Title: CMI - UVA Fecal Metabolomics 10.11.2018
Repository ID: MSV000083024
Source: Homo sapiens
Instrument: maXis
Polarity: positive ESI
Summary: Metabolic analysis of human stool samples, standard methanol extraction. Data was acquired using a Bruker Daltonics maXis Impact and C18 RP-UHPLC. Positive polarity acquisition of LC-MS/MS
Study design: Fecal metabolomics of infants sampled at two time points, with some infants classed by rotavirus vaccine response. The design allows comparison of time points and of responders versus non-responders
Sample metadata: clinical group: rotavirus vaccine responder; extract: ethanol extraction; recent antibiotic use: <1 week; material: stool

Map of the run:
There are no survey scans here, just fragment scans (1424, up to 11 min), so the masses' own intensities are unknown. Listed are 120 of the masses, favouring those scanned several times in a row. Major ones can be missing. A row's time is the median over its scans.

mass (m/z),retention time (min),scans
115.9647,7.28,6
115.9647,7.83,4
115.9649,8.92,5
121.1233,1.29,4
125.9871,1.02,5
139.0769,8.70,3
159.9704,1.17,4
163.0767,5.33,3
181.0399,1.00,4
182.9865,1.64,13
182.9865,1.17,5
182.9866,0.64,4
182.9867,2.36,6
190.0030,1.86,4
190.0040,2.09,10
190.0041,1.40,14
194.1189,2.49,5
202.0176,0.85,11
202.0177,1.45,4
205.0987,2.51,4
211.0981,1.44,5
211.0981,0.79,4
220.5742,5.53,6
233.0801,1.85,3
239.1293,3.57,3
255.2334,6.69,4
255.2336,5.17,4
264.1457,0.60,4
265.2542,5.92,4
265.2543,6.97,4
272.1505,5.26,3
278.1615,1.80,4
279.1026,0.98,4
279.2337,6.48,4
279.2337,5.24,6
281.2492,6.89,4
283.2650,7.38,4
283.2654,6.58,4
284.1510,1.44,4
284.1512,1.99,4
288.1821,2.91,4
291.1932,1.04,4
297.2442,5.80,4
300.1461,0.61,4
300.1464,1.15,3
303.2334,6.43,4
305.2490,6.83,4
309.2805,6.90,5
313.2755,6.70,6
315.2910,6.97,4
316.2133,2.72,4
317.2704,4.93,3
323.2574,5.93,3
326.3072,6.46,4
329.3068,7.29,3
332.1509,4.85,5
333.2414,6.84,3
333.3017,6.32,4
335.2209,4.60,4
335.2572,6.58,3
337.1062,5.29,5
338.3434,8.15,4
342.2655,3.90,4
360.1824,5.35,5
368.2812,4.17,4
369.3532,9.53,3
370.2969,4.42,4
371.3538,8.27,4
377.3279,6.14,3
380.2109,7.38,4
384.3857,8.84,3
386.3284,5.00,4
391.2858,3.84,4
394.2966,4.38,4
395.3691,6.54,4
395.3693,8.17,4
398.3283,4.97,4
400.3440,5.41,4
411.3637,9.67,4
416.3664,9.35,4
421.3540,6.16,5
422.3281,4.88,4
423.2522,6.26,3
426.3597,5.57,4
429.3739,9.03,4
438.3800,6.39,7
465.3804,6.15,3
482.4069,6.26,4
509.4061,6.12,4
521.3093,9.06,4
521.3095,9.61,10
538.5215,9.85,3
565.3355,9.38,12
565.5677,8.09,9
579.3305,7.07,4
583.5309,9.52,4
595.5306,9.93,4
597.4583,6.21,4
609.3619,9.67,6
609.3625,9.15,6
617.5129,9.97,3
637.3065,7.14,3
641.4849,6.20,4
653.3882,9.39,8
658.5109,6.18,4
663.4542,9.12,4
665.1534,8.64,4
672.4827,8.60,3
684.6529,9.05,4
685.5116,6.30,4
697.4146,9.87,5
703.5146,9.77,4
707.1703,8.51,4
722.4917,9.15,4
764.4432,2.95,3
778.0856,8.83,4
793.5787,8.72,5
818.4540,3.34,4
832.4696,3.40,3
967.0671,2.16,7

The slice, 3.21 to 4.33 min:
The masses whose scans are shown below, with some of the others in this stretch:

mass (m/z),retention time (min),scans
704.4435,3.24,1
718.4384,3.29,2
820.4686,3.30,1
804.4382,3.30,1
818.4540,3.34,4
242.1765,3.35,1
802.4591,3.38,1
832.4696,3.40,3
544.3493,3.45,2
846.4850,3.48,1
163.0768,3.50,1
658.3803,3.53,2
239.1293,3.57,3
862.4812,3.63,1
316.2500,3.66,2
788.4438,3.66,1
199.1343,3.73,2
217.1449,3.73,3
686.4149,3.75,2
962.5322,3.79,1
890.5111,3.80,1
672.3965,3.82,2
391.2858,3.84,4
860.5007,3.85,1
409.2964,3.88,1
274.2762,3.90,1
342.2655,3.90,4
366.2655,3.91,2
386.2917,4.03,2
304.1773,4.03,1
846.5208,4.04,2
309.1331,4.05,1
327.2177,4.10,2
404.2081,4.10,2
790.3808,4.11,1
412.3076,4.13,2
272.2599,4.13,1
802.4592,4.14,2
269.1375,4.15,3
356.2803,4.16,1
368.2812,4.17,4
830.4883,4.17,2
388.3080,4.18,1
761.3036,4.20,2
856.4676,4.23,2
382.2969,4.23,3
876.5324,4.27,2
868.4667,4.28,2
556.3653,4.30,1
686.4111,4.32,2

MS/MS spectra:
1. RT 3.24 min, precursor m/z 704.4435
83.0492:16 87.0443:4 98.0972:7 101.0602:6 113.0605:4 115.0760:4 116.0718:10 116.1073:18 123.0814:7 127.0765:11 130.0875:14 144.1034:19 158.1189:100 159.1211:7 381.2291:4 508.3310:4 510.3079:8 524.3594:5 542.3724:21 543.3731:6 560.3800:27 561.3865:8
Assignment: By mass alone: 144.1034 C7H14NO2+, 116.0718 C5H10NO2+, 98.0972 C6H12N+. Tentative formulas, best first: C39H62NO10+ 0.16.

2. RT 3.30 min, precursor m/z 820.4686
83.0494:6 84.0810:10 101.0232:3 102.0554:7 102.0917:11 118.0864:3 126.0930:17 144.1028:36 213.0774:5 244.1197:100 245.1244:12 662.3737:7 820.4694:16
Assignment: By mass alone: 126.0930 C7H12NO+, 102.0554 C4H8NO2+, 84.0810 C5H10N+.

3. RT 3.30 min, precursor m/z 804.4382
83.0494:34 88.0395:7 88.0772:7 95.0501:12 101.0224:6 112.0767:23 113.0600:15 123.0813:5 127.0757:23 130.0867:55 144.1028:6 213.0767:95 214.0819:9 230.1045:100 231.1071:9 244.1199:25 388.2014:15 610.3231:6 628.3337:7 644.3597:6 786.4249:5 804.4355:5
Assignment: By mass alone: 88.0772 C4H10NO+, 88.0395 C3H6NO2+.

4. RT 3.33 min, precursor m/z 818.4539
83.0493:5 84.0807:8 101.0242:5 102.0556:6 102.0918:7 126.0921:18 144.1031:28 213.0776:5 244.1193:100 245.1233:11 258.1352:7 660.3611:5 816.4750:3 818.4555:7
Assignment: By mass alone: 102.0556 C4H8NO2+, 84.0807 C5H10N+.

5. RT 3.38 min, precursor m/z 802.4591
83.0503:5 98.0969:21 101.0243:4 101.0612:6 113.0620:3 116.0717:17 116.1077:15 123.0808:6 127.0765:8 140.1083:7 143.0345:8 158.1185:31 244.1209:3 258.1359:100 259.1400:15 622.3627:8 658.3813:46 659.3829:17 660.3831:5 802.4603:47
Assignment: By mass alone: 116.0717 C5H10NO2+, 101.0612 C5H9O2+, 98.0969 C6H12N+.

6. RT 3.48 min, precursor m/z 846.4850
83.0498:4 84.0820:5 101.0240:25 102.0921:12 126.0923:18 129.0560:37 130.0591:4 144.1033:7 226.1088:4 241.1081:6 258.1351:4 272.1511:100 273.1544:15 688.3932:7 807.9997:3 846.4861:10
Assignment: By mass alone: 144.1033 C7H14NO2+, 129.0560 C6H9O3+, 101.0240 C4H5O3+, 84.0820 C5H10N+.

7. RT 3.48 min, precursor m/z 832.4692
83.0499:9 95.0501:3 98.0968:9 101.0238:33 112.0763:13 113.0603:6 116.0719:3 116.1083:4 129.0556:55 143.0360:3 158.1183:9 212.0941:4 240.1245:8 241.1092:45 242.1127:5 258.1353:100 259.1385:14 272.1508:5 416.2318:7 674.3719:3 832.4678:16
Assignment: By mass alone: 101.0238 C4H5O3+, 98.0968 C6H12N+.

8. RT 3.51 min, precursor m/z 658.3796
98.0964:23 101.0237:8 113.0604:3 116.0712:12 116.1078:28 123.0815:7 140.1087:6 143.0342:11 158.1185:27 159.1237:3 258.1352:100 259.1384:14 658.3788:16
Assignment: By mass alone: 140.1087 C8H14NO+, 116.0712 C5H10NO2+, 101.0237 C4H5O3+, 98.0964 C6H12N+. Tentative formulas, best first: C40H52NO7+ 0.09.

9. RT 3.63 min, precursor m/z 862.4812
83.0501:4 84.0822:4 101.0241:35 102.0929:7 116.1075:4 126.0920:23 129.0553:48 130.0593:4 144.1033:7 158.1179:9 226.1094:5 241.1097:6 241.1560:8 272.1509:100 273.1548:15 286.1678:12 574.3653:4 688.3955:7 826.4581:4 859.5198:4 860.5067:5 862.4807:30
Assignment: By mass alone: 144.1033 C7H14NO2+, 102.0929 C5H12NO+, 101.0241 C4H5O3+.

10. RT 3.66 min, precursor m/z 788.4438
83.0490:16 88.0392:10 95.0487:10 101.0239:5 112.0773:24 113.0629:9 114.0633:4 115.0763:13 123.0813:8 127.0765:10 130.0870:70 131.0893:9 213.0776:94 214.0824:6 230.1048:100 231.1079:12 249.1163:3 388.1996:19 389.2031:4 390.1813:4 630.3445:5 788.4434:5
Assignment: By mass alone: 112.0773 C6H10NO+, 101.0239 C4H5O3+, 88.0392 C3H6NO2+.

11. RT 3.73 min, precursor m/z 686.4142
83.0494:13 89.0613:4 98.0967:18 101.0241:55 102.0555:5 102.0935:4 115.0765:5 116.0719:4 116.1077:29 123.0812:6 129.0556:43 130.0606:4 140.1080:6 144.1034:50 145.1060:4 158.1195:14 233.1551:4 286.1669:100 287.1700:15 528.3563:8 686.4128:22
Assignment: By mass alone: 158.1195 C8H16NO2+, 144.1034 C7H14NO2+, 102.0555 C4H8NO2+, 101.0241 C4H5O3+, 98.0967 C6H12N+. Tentative formulas, best first: C35H60NO12+ 0.21.

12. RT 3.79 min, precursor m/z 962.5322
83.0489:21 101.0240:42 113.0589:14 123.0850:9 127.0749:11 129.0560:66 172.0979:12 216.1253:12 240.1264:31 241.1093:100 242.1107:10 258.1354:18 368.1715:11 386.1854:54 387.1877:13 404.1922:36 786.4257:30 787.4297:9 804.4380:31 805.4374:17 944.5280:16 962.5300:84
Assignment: By mass alone: 129.0560 C6H9O3+, 101.0240 C4H5O3+.

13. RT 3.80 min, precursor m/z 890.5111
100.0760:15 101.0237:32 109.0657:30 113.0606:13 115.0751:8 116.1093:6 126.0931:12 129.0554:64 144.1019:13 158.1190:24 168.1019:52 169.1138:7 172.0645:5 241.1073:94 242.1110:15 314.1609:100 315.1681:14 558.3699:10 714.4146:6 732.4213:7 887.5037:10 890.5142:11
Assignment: By mass alone: 126.0931 C7H12NO+, 101.0237 C4H5O3+.

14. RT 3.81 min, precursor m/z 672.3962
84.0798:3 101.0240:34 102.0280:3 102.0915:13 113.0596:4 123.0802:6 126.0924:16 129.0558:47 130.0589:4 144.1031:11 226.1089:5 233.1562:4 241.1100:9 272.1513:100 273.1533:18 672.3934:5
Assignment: By mass alone: 101.0240 C4H5O3+. Tentative formulas, best first: C34H58NO12+ 0.10.

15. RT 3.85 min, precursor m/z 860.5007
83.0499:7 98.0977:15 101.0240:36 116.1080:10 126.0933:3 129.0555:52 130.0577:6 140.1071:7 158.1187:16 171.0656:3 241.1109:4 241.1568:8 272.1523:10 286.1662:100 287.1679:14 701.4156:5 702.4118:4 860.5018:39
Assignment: By mass alone: 101.0240 C4H5O3+, 98.0977 C6H12N+.

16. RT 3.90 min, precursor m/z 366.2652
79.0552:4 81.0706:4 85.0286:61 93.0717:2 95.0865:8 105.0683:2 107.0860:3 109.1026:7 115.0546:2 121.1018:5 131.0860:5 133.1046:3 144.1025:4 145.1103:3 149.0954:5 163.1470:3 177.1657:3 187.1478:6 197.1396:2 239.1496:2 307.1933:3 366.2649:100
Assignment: acylcarnitine; CAR 14:3; C21H35NO4; [M+H]+.
Peaks:
79.0552 = C6H7+
81.0706 = C6H9+
85.0286 = C4H5O2+
95.0865 = C7H11+
107.0860 = C8H11+
109.1026 = C8H13+
121.1018 = C9H13+
131.0860 = C10H11+
144.1025 = C7H14NO2+
177.1657 = C13H21+
307.1933 = C18H27O4+ (C3H9N lost)
366.2649 = precursor

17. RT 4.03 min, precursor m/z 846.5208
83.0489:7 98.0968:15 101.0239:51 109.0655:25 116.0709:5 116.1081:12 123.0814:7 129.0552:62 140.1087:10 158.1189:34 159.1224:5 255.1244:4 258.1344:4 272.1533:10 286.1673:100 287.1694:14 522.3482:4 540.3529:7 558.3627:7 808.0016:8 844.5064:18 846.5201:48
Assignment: By mass alone: 140.1087 C8H14NO+, 101.0239 C4H5O3+, 98.0968 C6H12N+.

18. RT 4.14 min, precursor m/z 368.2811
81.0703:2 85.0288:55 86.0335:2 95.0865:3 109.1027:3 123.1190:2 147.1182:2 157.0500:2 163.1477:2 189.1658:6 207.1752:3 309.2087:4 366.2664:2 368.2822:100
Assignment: The ion is C21H38NO4+. Estimated probability 1.00. Class: Fatty Acyls.
Peaks:
85.0288 = C4H5O2+
95.0865 = C7H11+
109.1027 = C8H13+
189.1658 = C14H21+
207.1752 = C14H23O+
309.2087 = C18H29O4+ (C3H9N lost)
368.2822 = precursor

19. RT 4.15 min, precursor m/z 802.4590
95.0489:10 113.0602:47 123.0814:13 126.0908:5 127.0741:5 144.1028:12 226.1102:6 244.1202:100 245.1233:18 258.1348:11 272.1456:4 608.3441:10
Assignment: Likely formula C40H67NO15 ([M+H]+, ion C40H68NO15+). Estimated probability 0.82. Class: Organooxygen compounds.
Peaks:
95.0489 = C6H7O+
113.0602 = C6H9O2+
123.0814 = C8H11O+
144.1028 = C7H14NO2+
226.1102 = C11H16NO4+
244.1202 = C11H18NO5+
258.1348 = C12H20NO5+
272.1456 = C20H18N+

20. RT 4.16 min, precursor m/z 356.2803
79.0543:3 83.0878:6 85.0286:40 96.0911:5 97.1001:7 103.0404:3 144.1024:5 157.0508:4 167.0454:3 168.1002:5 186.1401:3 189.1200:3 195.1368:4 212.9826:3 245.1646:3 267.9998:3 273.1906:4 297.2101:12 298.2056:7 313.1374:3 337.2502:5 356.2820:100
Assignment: Level 3: CAR 13:1 | C20H37NO4 | [M+H]+.
Peaks:
79.0543 = C6H7+
85.0286 = C4H5O2+
103.0404 = C4H7O3+
144.1024 = C7H14NO2+
157.0508 = C7H9O4+
297.2101 = C17H29O4+ (C3H9N lost)
356.2820 = precursor

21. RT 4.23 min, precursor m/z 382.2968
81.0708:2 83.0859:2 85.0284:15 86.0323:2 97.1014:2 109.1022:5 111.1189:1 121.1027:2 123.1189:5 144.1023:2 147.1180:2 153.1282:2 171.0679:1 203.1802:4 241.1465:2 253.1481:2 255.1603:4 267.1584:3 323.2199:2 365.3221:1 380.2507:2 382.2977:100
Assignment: The ion is C22H40NO4+. Estimated probability 1.00.
Peaks:
81.0708 = C6H9+
83.0859 = C6H11+
85.0284 = C4H5O2+
97.1014 = C7H13+
109.1022 = C8H13+
121.1027 = C9H13+
144.1023 = C7H14NO2+
147.1180 = C11H15+
153.1282 = C10H17O+
203.1802 = C15H23+
241.1465 = C13H21O4+
255.1603 = C14H23O4+
382.2977 = precursor

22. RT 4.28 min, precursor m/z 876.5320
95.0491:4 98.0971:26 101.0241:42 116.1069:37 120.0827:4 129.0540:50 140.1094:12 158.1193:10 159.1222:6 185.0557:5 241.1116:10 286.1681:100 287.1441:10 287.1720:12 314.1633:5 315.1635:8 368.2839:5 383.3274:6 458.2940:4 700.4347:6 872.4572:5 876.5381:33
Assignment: By mass alone: 158.1193 C8H16NO2+, 101.0241 C4H5O3+, 98.0971 C6H12N+.

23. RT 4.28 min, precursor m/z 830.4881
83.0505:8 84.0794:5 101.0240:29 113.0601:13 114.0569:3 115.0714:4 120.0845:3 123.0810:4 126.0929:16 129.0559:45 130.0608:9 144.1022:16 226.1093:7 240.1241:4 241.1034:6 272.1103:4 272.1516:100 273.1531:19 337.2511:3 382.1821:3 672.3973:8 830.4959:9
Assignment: By mass alone: 126.0929 C7H12NO+, 101.0240 C4H5O3+, 83.0505 C5H7O+.

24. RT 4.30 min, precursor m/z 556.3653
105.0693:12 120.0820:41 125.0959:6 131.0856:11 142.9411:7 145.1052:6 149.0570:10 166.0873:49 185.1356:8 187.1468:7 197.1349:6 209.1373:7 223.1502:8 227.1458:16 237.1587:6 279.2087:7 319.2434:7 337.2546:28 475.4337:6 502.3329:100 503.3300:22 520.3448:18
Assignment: C33H49NO6, [M+H]+: Phe-CA or an isomer (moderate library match). CC(CCC(=O)NC(Cc1ccccc1)C(=O)O)C1CCC2C3C(O)CC4CC(O)CCC4(C)C3CC(O)C12C Could also be Phe-gMCA (CC(CCC(=O)NC(Cc1ccccc1)C(=O)O)C1CCC2C3C(O)C(O)C4CC(O)CCC4(C)C3CCC12C).
Peaks:
120.0820 = C8H10N+
131.0856 = C10H11+
166.0873 = C9H12NO2+
223.1502 = C17H19+
227.1458 = C16H19O+
319.2434 = C24H31+
337.2546 = C24H33O+
502.3329 = C33H44NO3+ (3 H2O lost)
520.3448 = C33H46NO4+ (2 H2O lost)

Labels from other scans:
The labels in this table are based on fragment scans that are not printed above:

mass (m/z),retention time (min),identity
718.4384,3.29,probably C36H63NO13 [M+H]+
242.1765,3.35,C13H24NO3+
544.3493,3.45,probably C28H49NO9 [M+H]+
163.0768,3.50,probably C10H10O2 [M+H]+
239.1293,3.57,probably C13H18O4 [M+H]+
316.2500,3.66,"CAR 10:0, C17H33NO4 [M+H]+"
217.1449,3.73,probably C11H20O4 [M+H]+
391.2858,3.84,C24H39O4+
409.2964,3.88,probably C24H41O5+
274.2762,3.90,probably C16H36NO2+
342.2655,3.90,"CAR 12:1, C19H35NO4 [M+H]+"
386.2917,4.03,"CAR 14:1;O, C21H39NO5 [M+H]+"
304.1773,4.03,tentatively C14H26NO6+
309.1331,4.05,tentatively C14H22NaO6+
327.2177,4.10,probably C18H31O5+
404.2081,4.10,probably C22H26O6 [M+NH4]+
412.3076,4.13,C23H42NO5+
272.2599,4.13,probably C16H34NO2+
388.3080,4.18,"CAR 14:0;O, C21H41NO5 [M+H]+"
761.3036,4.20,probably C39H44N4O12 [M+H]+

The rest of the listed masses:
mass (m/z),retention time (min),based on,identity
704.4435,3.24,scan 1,unknown
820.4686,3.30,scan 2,unknown
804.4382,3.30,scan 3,unknown
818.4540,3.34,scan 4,unknown
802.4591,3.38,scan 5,unknown
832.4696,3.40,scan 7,unknown
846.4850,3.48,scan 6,unknown
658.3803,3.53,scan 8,unknown
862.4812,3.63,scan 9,unknown
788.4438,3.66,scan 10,unknown
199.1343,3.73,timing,probably [M+H-H2O]+ of the molecule that gives 217.1449 (C11H20O4)
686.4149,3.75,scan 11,unknown
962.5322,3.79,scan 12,unknown
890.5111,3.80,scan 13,unknown
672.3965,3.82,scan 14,unknown
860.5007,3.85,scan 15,unknown
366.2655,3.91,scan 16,"CAR 14:3, C21H35NO4 [M+H]+"
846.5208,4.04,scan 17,unknown
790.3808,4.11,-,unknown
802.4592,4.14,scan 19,probably C40H67NO15 [M+H]+
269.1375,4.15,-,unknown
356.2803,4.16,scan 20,"CAR 13:1, C20H37NO4 [M+H]+"
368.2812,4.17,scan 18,C21H38NO4+
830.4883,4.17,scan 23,unknown
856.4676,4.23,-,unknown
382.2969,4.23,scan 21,C22H40NO4+
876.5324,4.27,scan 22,unknown
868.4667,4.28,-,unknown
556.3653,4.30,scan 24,"tentatively Phe-CA or an isomer, C33H49NO6 [M+H]+"
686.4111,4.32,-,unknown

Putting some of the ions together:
- At 3.73 min, 2 masses probably come from one molecule, C11H20O4: 217.1449 [M+H]+ and 199.1343 [M+H-H2O]+.